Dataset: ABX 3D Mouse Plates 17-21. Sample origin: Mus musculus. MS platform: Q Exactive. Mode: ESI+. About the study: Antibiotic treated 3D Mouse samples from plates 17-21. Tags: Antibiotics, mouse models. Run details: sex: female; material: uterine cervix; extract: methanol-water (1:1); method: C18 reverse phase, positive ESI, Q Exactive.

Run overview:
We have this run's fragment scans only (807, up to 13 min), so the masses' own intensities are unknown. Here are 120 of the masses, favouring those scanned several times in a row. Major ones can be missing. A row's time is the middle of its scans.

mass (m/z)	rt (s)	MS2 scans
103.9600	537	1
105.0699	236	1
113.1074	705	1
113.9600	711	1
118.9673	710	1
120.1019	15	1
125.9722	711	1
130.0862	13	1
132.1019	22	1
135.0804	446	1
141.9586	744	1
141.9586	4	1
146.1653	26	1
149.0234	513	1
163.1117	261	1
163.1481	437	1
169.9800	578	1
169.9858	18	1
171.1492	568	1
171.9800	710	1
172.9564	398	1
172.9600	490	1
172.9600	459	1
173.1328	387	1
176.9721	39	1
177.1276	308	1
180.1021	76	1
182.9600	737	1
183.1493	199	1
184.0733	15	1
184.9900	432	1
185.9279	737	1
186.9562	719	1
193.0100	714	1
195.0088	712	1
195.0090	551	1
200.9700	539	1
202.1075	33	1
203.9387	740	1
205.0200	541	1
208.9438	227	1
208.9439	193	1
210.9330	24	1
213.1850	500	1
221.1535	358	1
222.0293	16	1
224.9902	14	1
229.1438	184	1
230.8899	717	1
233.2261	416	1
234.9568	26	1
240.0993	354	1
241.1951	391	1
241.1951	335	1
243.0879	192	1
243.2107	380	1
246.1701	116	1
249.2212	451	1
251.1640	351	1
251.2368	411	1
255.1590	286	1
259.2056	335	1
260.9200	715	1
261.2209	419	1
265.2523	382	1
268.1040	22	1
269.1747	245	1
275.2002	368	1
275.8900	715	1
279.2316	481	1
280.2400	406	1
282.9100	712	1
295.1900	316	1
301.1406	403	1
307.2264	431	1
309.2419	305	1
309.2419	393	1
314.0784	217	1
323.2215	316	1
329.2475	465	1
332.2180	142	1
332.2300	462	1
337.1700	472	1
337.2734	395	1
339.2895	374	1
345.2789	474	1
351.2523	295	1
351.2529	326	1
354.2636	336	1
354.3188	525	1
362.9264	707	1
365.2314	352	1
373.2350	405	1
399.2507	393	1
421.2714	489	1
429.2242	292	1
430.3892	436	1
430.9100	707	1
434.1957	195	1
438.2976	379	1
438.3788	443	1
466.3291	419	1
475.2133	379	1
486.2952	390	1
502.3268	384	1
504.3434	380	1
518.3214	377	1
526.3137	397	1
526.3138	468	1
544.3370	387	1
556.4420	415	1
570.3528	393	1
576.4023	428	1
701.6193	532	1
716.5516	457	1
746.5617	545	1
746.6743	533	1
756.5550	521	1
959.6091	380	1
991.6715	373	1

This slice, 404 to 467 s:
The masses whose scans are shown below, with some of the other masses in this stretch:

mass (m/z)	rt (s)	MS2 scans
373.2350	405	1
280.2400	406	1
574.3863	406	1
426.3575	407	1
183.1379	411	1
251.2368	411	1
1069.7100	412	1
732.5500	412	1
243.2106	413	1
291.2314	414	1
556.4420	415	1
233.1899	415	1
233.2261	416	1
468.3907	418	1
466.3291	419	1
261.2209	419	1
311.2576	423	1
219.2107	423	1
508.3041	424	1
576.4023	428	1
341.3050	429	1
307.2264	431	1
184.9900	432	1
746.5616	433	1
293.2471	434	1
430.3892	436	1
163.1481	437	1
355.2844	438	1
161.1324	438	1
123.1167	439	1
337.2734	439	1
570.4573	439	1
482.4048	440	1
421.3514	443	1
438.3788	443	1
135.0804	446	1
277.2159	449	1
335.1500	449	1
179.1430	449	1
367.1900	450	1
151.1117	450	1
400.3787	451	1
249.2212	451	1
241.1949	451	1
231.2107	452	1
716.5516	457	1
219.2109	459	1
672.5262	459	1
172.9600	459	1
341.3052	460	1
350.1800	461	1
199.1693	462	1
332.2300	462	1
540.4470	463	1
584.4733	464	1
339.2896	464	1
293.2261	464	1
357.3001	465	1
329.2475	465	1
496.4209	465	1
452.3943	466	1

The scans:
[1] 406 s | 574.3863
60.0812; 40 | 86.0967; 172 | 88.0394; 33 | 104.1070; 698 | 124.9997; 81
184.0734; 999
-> LPC 22:3, C30H56NO7P, [M+H]+; lysophosphatidylcholine by its class-specific fragments.
Peak formulas, by exact mass:
  m/z 184.0734 C5H15NO4P+
  m/z 124.9997 C2H6O4P+
  m/z 104.1070 C5H14NO+
  m/z 86.0967 C5H12N+
  m/z 60.0812 C3H10N+

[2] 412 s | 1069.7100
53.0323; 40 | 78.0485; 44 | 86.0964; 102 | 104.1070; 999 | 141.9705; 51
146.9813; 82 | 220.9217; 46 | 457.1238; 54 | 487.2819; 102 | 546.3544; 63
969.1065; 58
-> The ion is C52H108N2NaO14P2+. Estimated probability 0.99. Class: Glycerophospholipids.
Peak formulas, by exact mass:
  m/z 146.9813 C2H5NaO4P+
  m/z 104.1070 C5H14NO+
  m/z 86.0964 C5H12N+

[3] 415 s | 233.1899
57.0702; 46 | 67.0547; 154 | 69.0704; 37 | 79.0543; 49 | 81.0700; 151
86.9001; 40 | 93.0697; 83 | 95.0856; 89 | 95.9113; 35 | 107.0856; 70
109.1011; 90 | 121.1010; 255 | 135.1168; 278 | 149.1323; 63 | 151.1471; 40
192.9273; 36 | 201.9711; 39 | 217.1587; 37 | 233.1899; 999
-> The ion is C16H25O+. Estimated probability 1.00.
Peak formulas, by exact mass:
  m/z 233.1899 C16H25O+ (precursor)
  m/z 217.1587 C15H21O+
  m/z 149.1323 C11H17+
  m/z 135.1168 C10H15+
  m/z 121.1010 C9H13+
  m/z 109.1011 C8H13+
  m/z 107.0856 C8H11+
  m/z 95.0856 C7H11+
  m/z 93.0697 C7H9+
  m/z 81.0700 C6H9+
  m/z 79.0543 C6H7+
  m/z 69.0704 C5H9+
  m/z 67.0547 C5H7+
  m/z 57.0702 C4H9+

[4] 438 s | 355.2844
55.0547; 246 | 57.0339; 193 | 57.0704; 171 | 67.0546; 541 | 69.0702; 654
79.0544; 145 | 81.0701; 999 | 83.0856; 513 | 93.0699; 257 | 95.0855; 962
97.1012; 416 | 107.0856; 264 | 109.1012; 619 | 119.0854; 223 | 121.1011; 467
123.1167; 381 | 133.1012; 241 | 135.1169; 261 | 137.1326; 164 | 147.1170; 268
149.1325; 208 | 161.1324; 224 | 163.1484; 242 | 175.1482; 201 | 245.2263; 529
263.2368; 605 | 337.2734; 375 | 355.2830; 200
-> Likely formula C21H38O4 ([M+H]+, ion C21H39O4+). Estimated probability 0.95. Class: Fatty Acyls.
Peak formulas, by exact mass:
  m/z 355.2830 C21H39O4+ (precursor)
  m/z 337.2734 C21H37O3+
  m/z 263.2368 C18H31O+
  m/z 245.2263 C18H29+
  m/z 175.1482 C13H19+
  m/z 163.1484 C12H19+
  m/z 161.1324 C12H17+
  m/z 149.1325 C11H17+
  m/z 147.1170 C11H15+
  m/z 137.1326 C10H17+
  m/z 135.1169 C10H15+
  m/z 133.1012 C10H13+
  m/z 123.1167 C9H15+
  m/z 121.1011 C9H13+
  m/z 119.0854 C9H11+
  m/z 109.1012 C8H13+
  m/z 107.0856 C8H11+
  m/z 97.1012 C7H13+
  m/z 95.0855 C7H11+
  m/z 93.0699 C7H9+
  m/z 83.0856 C6H11+
  m/z 81.0701 C6H9+
  m/z 79.0544 C6H7+
  m/z 69.0702 C5H9+
  m/z 67.0546 C5H7+
  m/z 57.0704 C4H9+
  m/z 57.0339 C3H5O+
  m/z 55.0547 C4H7+

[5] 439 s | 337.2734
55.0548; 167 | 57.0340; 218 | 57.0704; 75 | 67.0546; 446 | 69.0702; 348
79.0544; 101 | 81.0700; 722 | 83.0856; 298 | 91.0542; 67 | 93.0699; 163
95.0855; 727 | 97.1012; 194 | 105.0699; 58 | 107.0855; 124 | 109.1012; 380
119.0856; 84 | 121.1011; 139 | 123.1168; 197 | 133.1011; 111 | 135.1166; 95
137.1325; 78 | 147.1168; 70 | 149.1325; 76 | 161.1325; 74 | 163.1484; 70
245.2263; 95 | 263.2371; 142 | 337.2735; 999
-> Elutes with scan 4, and together they fit one molecule, C21H38O4, as [M+H]+ there and [M+H-H2O]+ here. That would make the ion C21H37O3+.
Peak formulas, by exact mass:
  m/z 337.2735 C21H37O3+ (precursor)
  m/z 263.2371 C18H31O+
  m/z 245.2263 C18H29+
  m/z 163.1484 C12H19+
  m/z 161.1325 C12H17+
  m/z 149.1325 C11H17+
  m/z 147.1168 C11H15+
  m/z 137.1325 C10H17+
  m/z 135.1166 C10H15+
  m/z 133.1011 C10H13+
  m/z 123.1168 C9H15+
  m/z 121.1011 C9H13+
  m/z 119.0856 C9H11+
  m/z 109.1012 C8H13+
  m/z 107.0855 C8H11+
  m/z 105.0699 C8H9+
  m/z 97.1012 C7H13+
  m/z 95.0855 C7H11+
  m/z 93.0699 C7H9+
  m/z 91.0542 C7H7+
  m/z 83.0856 C6H11+
  m/z 81.0700 C6H9+
  m/z 79.0544 C6H7+
  m/z 69.0702 C5H9+
  m/z 67.0546 C5H7+
  m/z 57.0704 C4H9+
  m/z 57.0340 C3H5O+
  m/z 55.0548 C4H7+

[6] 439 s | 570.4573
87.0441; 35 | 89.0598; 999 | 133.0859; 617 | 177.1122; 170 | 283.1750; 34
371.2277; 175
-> Likely formula C29H60O9 ([M+NH4]+, ion C29H64NO9+). Estimated probability 0.96. Class: Organooxygen compounds.
Peak formulas, by exact mass:
  m/z 371.2277 C16H35O9+
  m/z 177.1122 C8H17O4+
  m/z 133.0859 C6H13O3+
  m/z 89.0598 C4H9O2+
Structure candidates for C29H60O9 [M+NH4]+, most likely first:
  CCCCCCCCCCCC(C)OCCOCCOCCOCCOCCOCCOCCOCCO: 0.26
  CCCCCCCCCCCCCOCCOCCOCCOCCOCCOCCOCCOCCO: 0.14
  CCCCCCCCCCC(CC)OCCOCCOCCOCCOCCOCCOCCOCCO (in silico): 0.04
  CCCCCCC(CCCCCC)OCCOCCOCCOCCOCCOCCOCCOCCO (in silico): 0.03
  other: 0.53

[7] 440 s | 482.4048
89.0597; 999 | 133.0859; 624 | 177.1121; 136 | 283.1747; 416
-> Likely formula C25H52O7 ([M+NH4]+, ion C25H56NO7+). Estimated probability 0.92. Class: Organooxygen compounds.
Peak formulas, by exact mass:
  m/z 283.1747 C12H27O7+
Structure candidates for C25H52O7 [M+NH4]+, most likely first:
  CCCCCCCCCCCCCOCCOCCOCCOCCOCCOCCO: 0.28
  CCCCCCCCCCCC(C)OCCOCCOCCOCCOCCOCCO (in silico): 0.06
  other: 0.66

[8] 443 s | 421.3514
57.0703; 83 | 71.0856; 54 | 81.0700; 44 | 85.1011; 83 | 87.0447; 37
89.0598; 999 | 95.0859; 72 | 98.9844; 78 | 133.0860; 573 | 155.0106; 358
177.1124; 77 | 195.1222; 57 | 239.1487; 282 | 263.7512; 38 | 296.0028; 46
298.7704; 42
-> Likely formula C23H48O6 ([M+H]+, ion C23H49O6+). Estimated probability 0.93.
Peak formulas, by exact mass:
  m/z 239.1487 C10H23O6+
  m/z 195.1222 C8H19O5+
  m/z 95.0859 C7H11+
  m/z 85.1011 C6H13+
  m/z 81.0700 C6H9+
  m/z 71.0856 C5H11+
  m/z 57.0703 C4H9+
Structure candidates for C23H48O6 [M+H]+, most likely first:
  2-[2-[2-[2-(2-tridecoxyethoxy)ethoxy]ethoxy]ethoxy]ethanol, CCCCCCCCCCCCCOCCOCCOCCOCCOCCO: 0.12
  CCCCCCCCCCCC(C)OCCOCCOCCOCCOCCO (in silico): 0.03
  other: 0.85

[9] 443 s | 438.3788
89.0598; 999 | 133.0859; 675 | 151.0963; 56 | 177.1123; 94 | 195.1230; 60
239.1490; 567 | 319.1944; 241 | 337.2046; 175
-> Appears at about the same time as scan 8, and the two masses fit one molecule, C23H48O6, as [M+H]+ there and [M+NH4]+ here. That would make the ion C23H52NO6+.
Peak formulas, by exact mass:
  m/z 239.1490 C10H23O6+
  m/z 195.1230 C8H19O5+
  m/z 151.0963 C6H15O4+
Structure candidates for C23H48O6 [M+NH4]+, most likely first:
  2-[2-[2-[2-(2-tridecoxyethoxy)ethoxy]ethoxy]ethoxy]ethanol, CCCCCCCCCCCCCOCCOCCOCCOCCOCCO: 0.14
  CCCCCCCCCCCC(C)OCCOCCOCCOCCOCCO (in silico): 0.09
  CCCCCCCC(CCCCC)OCCOCCOCCOCCOCCO: 0.03
  other: 0.74

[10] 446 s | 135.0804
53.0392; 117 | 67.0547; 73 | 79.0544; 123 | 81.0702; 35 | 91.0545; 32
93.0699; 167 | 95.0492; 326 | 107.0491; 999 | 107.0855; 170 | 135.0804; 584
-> The ion is C9H11O+. Estimated probability 1.00. Class: Phenol ethers.
Peak formulas, by exact mass:
  m/z 135.0804 C9H11O+ (precursor)
  m/z 107.0855 C8H11+
  m/z 107.0491 C7H7O+
  m/z 95.0492 C6H7O+
  m/z 93.0699 C7H9+
  m/z 79.0544 C6H7+
  m/z 67.0547 C5H7+
  m/z 53.0392 C4H5+

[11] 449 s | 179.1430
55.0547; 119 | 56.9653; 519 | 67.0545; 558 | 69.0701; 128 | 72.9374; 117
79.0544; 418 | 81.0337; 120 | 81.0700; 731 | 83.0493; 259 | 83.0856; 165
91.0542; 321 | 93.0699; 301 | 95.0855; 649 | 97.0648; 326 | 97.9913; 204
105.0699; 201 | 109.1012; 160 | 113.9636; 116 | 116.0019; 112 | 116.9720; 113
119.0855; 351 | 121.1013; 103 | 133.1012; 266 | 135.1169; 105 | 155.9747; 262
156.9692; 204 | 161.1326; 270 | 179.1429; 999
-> The ion is C12H19O+. Estimated probability 0.99.
Peak formulas, by exact mass:
  m/z 179.1429 C12H19O+ (precursor)
  m/z 161.1326 C12H17+
  m/z 135.1169 C10H15+
  m/z 133.1012 C10H13+
  m/z 121.1013 C9H13+
  m/z 119.0855 C9H11+
  m/z 109.1012 C8H13+
  m/z 105.0699 C8H9+
  m/z 97.0648 C6H9O+
  m/z 95.0855 C7H11+
  m/z 93.0699 C7H9+
  m/z 91.0542 C7H7+
  m/z 83.0856 C6H11+
  m/z 83.0493 C5H7O+
  m/z 81.0700 C6H9+
  m/z 81.0337 C5H5O+
  m/z 79.0544 C6H7+
  m/z 69.0701 C5H9+
  m/z 67.0545 C5H7+
  m/z 55.0547 C4H7+

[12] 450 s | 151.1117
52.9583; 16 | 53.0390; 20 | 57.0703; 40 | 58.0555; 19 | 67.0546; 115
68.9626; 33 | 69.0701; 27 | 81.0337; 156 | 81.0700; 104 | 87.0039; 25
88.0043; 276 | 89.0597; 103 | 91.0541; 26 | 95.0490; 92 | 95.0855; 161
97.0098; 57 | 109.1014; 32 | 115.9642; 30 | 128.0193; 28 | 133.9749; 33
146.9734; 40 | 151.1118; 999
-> The ion is C10H15O+. Estimated probability 1.00.
Peak formulas, by exact mass:
  m/z 151.1118 C10H15O+ (precursor)
  m/z 109.1014 C8H13+
  m/z 95.0855 C7H11+
  m/z 95.0490 C6H7O+
  m/z 91.0541 C7H7+
  m/z 81.0700 C6H9+
  m/z 81.0337 C5H5O+
  m/z 69.0701 C5H9+
  m/z 67.0546 C5H7+
  m/z 57.0703 C4H9+
  m/z 53.0390 C4H5+
Structure candidates for C10H16O2 [M+H-H2O]+, most likely first:
  (5-pentylfuran-2-yl)methanol, CCCCCc1ccc(CO)o1: 0.05
  other: 0.95

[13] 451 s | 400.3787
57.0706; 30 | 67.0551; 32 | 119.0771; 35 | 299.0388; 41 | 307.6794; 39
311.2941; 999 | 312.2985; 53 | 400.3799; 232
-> The ion is C24H50NO3+. Estimated probability 0.98.
Peak formulas, by exact mass:
  m/z 400.3799 C24H50NO3+ (precursor)
  m/z 311.2941 C20H39O2+
Structure candidates for C24H50NO3 [M]+, most likely first:
  2-hydroxyethyl-dimethyl-(2-octadecanoyloxyethyl)azanium, CCCCCCCCCCCCCCCCCC(=O)OCC[N+](C)(C)CCO: 0.42
  other: 0.58

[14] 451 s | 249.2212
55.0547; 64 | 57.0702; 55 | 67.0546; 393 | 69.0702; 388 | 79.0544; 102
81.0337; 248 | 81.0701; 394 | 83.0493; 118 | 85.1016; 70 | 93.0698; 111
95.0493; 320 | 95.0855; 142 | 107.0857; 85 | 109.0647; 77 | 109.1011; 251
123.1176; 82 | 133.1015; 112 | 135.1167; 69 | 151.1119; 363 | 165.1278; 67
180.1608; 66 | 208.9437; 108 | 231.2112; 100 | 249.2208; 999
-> The ion is C17H29O+. Estimated probability 1.00.
Peak formulas, by exact mass:
  m/z 249.2208 C17H29O+ (precursor)
  m/z 231.2112 C17H27+
  m/z 165.1278 C11H17O+
  m/z 151.1119 C10H15O+
  m/z 135.1167 C10H15+
  m/z 133.1015 C10H13+
  m/z 123.1176 C9H15+
  m/z 109.1011 C8H13+
  m/z 109.0647 C7H9O+
  m/z 107.0857 C8H11+
  m/z 95.0855 C7H11+
  m/z 95.0493 C6H7O+
  m/z 93.0698 C7H9+
  m/z 85.1016 C6H13+
  m/z 83.0493 C5H7O+
  m/z 81.0701 C6H9+
  m/z 81.0337 C5H5O+
  m/z 79.0544 C6H7+
  m/z 69.0702 C5H9+
  m/z 67.0546 C5H7+
  m/z 57.0702 C4H9+
  m/z 55.0547 C4H7+

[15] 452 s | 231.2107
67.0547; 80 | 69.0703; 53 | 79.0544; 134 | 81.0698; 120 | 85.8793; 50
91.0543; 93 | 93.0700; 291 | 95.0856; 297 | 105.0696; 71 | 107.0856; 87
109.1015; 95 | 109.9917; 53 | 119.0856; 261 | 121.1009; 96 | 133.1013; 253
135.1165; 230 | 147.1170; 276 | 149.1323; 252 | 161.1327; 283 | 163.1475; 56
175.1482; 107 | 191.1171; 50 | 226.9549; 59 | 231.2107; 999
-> The ion is C17H27+. Estimated probability 1.00.
Peak formulas, by exact mass:
  m/z 231.2107 C17H27+ (precursor)
  m/z 175.1482 C13H19+
  m/z 163.1475 C12H19+
  m/z 161.1327 C12H17+
  m/z 149.1323 C11H17+
  m/z 147.1170 C11H15+
  m/z 135.1165 C10H15+
  m/z 133.1013 C10H13+
  m/z 121.1009 C9H13+
  m/z 119.0856 C9H11+
  m/z 109.1015 C8H13+
  m/z 107.0856 C8H11+
  m/z 105.0696 C8H9+
  m/z 95.0856 C7H11+
  m/z 93.0700 C7H9+
  m/z 91.0543 C7H7+
  m/z 81.0698 C6H9+
  m/z 79.0544 C6H7+
  m/z 69.0703 C5H9+
  m/z 67.0547 C5H7+

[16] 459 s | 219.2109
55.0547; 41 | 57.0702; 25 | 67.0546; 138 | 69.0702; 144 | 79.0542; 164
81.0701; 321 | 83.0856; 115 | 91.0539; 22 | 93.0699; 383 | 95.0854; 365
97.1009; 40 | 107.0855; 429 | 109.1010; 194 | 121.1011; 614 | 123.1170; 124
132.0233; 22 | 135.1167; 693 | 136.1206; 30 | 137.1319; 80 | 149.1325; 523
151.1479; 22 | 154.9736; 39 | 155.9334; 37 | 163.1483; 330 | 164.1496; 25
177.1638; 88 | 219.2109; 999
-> The ion is C16H27+. Estimated probability 1.00.
Peak formulas, by exact mass:
  m/z 219.2109 C16H27+ (precursor)
  m/z 177.1638 C13H21+
  m/z 163.1483 C12H19+
  m/z 149.1325 C11H17+
  m/z 137.1319 C10H17+
  m/z 135.1167 C10H15+
  m/z 123.1170 C9H15+
  m/z 121.1011 C9H13+
  m/z 109.1010 C8H13+
  m/z 107.0855 C8H11+
  m/z 97.1009 C7H13+
  m/z 95.0854 C7H11+
  m/z 93.0699 C7H9+
  m/z 83.0856 C6H11+
  m/z 81.0701 C6H9+
  m/z 79.0542 C6H7+
  m/z 69.0702 C5H9+
  m/z 67.0546 C5H7+
  m/z 55.0547 C4H7+

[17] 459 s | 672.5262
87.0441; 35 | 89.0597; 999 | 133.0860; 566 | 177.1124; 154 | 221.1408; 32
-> Likely formula C34H70O11 ([M+NH4]+, ion C34H74NO11+). Estimated probability 0.90. Class: Organooxygen compounds.
Peak formulas, by exact mass:
  m/z 177.1124 C8H17O4+
  m/z 133.0860 C6H13O3+
  m/z 89.0597 C4H9O2+
Structure candidates for C34H70O11 [M+NH4]+, most likely first:
  CCCCCCCCCCCCCCOCCOCCOCCOCCOCCOCCOCCOCCOCCOCCO: 0.28
  CCCCCCCCCCCCC(C)OCCOCCOCCOCCOCCOCCOCCOCCOCCOCCO (in silico): 0.05
  other: 0.67

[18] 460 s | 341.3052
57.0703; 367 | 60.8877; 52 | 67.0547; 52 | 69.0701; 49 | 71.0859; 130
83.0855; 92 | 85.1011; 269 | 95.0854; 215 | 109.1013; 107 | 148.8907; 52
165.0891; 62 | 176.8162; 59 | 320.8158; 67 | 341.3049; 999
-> The ion is C21H41O3+. Estimated probability 1.00. Class: Glycerolipids.
Peak formulas, by exact mass:
  m/z 341.3049 C21H41O3+ (precursor)
  m/z 109.1013 C8H13+
  m/z 95.0854 C7H11+
  m/z 85.1011 C6H13+
  m/z 83.0855 C6H11+
  m/z 71.0859 C5H11+
  m/z 69.0701 C5H9+
  m/z 67.0547 C5H7+
  m/z 57.0703 C4H9+

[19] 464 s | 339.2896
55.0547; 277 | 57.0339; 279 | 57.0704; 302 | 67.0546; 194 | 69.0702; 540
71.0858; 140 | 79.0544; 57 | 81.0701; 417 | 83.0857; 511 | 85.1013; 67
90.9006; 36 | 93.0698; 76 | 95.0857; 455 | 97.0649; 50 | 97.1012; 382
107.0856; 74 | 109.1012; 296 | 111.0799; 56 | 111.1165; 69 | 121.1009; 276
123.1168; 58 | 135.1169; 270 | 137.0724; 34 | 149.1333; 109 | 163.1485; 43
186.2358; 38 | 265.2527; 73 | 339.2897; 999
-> The ion is C21H39O3+. Estimated probability 1.00. Class: Glycerolipids.
Peak formulas, by exact mass:
  m/z 339.2897 C21H39O3+ (precursor)
  m/z 265.2527 C18H33O+
  m/z 163.1485 C12H19+
  m/z 149.1333 C11H17+
  m/z 135.1169 C10H15+
  m/z 123.1168 C9H15+
  m/z 121.1009 C9H13+
  m/z 111.1165 C8H15+
  m/z 111.0799 C7H11O+
  m/z 109.1012 C8H13+
  m/z 107.0856 C8H11+
  m/z 97.1012 C7H13+
  m/z 97.0649 C6H9O+
  m/z 95.0857 C7H11+
  m/z 93.0698 C7H9+
  m/z 85.1013 C6H13+
  m/z 83.0857 C6H11+
  m/z 81.0701 C6H9+
  m/z 79.0544 C6H7+
  m/z 71.0858 C5H11+
  m/z 69.0702 C5H9+
  m/z 67.0546 C5H7+
  m/z 57.0704 C4H9+
  m/z 57.0339 C3H5O+
  m/z 55.0547 C4H7+

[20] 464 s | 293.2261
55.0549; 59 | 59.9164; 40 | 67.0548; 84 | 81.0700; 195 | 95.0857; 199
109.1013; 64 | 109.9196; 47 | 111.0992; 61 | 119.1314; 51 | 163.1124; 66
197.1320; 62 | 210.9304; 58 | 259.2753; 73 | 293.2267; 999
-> Tentative composition C22H29+. Estimated probability 0.75.
Peak formulas, by exact mass:
  m/z 293.2267 C22H29+ (precursor)
  m/z 197.1320 C15H17+
  m/z 109.1013 C8H13+
  m/z 95.0857 C7H11+
  m/z 81.0700 C6H9+
  m/z 67.0548 C5H7+
  m/z 55.0549 C4H7+

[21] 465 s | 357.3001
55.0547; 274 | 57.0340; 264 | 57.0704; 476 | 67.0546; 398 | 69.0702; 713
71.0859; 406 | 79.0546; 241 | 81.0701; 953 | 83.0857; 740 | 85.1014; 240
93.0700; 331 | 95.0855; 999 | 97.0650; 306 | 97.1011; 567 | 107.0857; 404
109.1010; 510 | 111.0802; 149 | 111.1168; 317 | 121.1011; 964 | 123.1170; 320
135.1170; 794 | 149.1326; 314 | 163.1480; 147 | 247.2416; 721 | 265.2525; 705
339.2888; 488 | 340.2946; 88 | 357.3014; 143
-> Tentatively the lipid MG 18:1 (C21H40O4, [M+H]+). Estimated probability 0.51.
Peak formulas, by exact mass:
  m/z 357.3014 C21H41O4+ (precursor)
  m/z 339.2888 C21H39O3+
  m/z 265.2525 C18H33O+
  m/z 247.2416 C18H31+
  m/z 163.1480 C12H19+
  m/z 149.1326 C11H17+
  m/z 135.1170 C10H15+
  m/z 123.1170 C9H15+
  m/z 121.1011 C9H13+
  m/z 111.1168 C8H15+
  m/z 111.0802 C7H11O+
  m/z 109.1010 C8H13+
  m/z 107.0857 C8H11+
  m/z 97.1011 C7H13+
  m/z 97.0650 C6H9O+
  m/z 95.0855 C7H11+
  m/z 93.0700 C7H9+
  m/z 85.1014 C6H13+
  m/z 83.0857 C6H11+
  m/z 81.0701 C6H9+
  m/z 79.0546 C6H7+
  m/z 71.0859 C5H11+
  m/z 69.0702 C5H9+
  m/z 67.0546 C5H7+
  m/z 57.0704 C4H9+
  m/z 57.0340 C3H5O+
  m/z 55.0547 C4H7+

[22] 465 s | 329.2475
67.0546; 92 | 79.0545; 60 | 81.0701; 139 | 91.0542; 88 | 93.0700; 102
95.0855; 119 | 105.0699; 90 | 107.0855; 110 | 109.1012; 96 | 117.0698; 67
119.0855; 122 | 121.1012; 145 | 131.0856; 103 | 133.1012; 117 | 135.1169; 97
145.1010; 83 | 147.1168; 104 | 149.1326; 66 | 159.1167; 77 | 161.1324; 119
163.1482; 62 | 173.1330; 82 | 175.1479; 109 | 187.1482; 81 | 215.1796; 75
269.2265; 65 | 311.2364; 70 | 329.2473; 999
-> The ion is C22H33O2+. Estimated probability 1.00. Class: Fatty Acyls.
Peak formulas, by exact mass:
  m/z 329.2473 C22H33O2+ (precursor)
  m/z 311.2364 C22H31O+
  m/z 269.2265 C20H29+
  m/z 215.1796 C16H23+
  m/z 187.1482 C14H19+
  m/z 175.1479 C13H19+
  m/z 173.1330 C13H17+
  m/z 163.1482 C12H19+
  m/z 161.1324 C12H17+
  m/z 159.1167 C12H15+
  m/z 149.1326 C11H17+
  m/z 147.1168 C11H15+
  m/z 145.1010 C11H13+
  m/z 135.1169 C10H15+
  m/z 133.1012 C10H13+
  m/z 131.0856 C10H11+
  m/z 121.1012 C9H13+
  m/z 119.0855 C9H11+
  m/z 117.0698 C9H9+
  m/z 109.1012 C8H13+
  m/z 107.0855 C8H11+
  m/z 105.0699 C8H9+
  m/z 95.0855 C7H11+
  m/z 93.0700 C7H9+
  m/z 91.0542 C7H7+
  m/z 81.0701 C6H9+
  m/z 79.0545 C6H7+
  m/z 67.0546 C5H7+

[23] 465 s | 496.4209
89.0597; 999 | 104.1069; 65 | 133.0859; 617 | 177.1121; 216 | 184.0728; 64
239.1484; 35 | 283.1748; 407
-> Likely formula C26H54O7 ([M+NH4]+, ion C26H58NO7+). Estimated probability 0.91. Class: Organooxygen compounds.
Peak formulas, by exact mass:
  m/z 283.1748 C12H27O7+

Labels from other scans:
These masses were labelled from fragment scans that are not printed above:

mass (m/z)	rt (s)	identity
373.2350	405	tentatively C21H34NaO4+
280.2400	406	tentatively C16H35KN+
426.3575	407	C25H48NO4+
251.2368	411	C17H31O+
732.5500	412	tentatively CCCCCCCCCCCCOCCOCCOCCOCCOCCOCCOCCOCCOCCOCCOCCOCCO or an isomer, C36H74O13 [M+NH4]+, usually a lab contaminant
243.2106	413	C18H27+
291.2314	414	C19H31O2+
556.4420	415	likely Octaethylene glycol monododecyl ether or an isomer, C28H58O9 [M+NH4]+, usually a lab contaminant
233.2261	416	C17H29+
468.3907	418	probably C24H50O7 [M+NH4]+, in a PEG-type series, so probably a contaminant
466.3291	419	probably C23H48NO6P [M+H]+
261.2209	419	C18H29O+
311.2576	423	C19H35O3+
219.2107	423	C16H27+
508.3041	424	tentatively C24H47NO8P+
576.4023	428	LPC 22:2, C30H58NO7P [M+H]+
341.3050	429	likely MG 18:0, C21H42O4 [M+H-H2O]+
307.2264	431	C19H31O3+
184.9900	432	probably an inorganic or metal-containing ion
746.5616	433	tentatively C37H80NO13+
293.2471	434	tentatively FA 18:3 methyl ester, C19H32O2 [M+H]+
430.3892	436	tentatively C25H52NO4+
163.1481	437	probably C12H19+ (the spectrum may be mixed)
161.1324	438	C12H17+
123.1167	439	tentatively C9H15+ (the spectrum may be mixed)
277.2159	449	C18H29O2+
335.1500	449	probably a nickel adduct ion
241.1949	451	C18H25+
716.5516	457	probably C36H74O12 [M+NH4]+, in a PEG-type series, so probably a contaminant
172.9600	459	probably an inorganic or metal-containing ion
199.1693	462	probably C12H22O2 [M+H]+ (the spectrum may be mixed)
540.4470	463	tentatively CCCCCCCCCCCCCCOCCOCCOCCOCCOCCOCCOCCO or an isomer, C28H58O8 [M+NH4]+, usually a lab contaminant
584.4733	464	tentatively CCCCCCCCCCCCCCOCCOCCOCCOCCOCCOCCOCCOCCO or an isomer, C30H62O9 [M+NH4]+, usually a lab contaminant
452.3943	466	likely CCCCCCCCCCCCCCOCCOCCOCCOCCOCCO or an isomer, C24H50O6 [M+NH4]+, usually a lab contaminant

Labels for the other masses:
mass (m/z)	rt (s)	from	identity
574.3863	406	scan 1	LPC 22:3, C30H56NO7P [M+H]+
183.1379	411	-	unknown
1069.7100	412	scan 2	C52H108N2NaO14P2+
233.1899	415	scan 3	C16H25O+
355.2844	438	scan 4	probably C21H38O4 [M+H]+
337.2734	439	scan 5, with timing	probably [M+H-H2O]+ of the molecule that gives 355.2844 (C21H38O4)
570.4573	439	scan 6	probably C29H60O9 [M+NH4]+
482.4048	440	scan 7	probably C25H52O7 [M+NH4]+
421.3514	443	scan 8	probably C23H48O6 [M+H]+
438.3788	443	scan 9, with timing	probably [M+NH4]+ of the molecule that gives 421.3514 (C23H48O6)
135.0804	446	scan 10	C9H11O+
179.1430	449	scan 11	C12H19O+
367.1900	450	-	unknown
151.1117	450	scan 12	C10H15O+
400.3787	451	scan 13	C24H50NO3+
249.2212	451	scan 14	C17H29O+
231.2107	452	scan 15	C17H27+
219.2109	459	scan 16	C16H27+
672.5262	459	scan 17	probably C34H70O11 [M+NH4]+, in a PEG-type series, so probably a contaminant
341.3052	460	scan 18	C21H41O3+
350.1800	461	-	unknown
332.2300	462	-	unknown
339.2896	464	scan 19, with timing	probably [M+H-H2O]+ of the molecule that gives 357.3001 (tentatively MG 18:1)
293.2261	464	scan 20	tentatively C22H29+
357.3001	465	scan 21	tentatively MG 18:1, C21H40O4 [M+H]+
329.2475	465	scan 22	C22H33O2+
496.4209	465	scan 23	probably C26H54O7 [M+NH4]+, in a PEG-type series, so probably a contaminant

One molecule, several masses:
- At 438 s, 2 masses probably come from one molecule, C21H38O4: 355.2844 [M+H]+ and 337.2734 [M+H-H2O]+.
- At 443 s, 2 masses probably come from one molecule, C23H48O6: 421.3514 [M+H]+ and 438.3788 [M+NH4]+.
- At 465 s, 2 masses probably come from one molecule, tentatively MG 18:1 (C21H40O4): 357.3001 [M+H]+ and 339.2896 [M+H-H2O]+.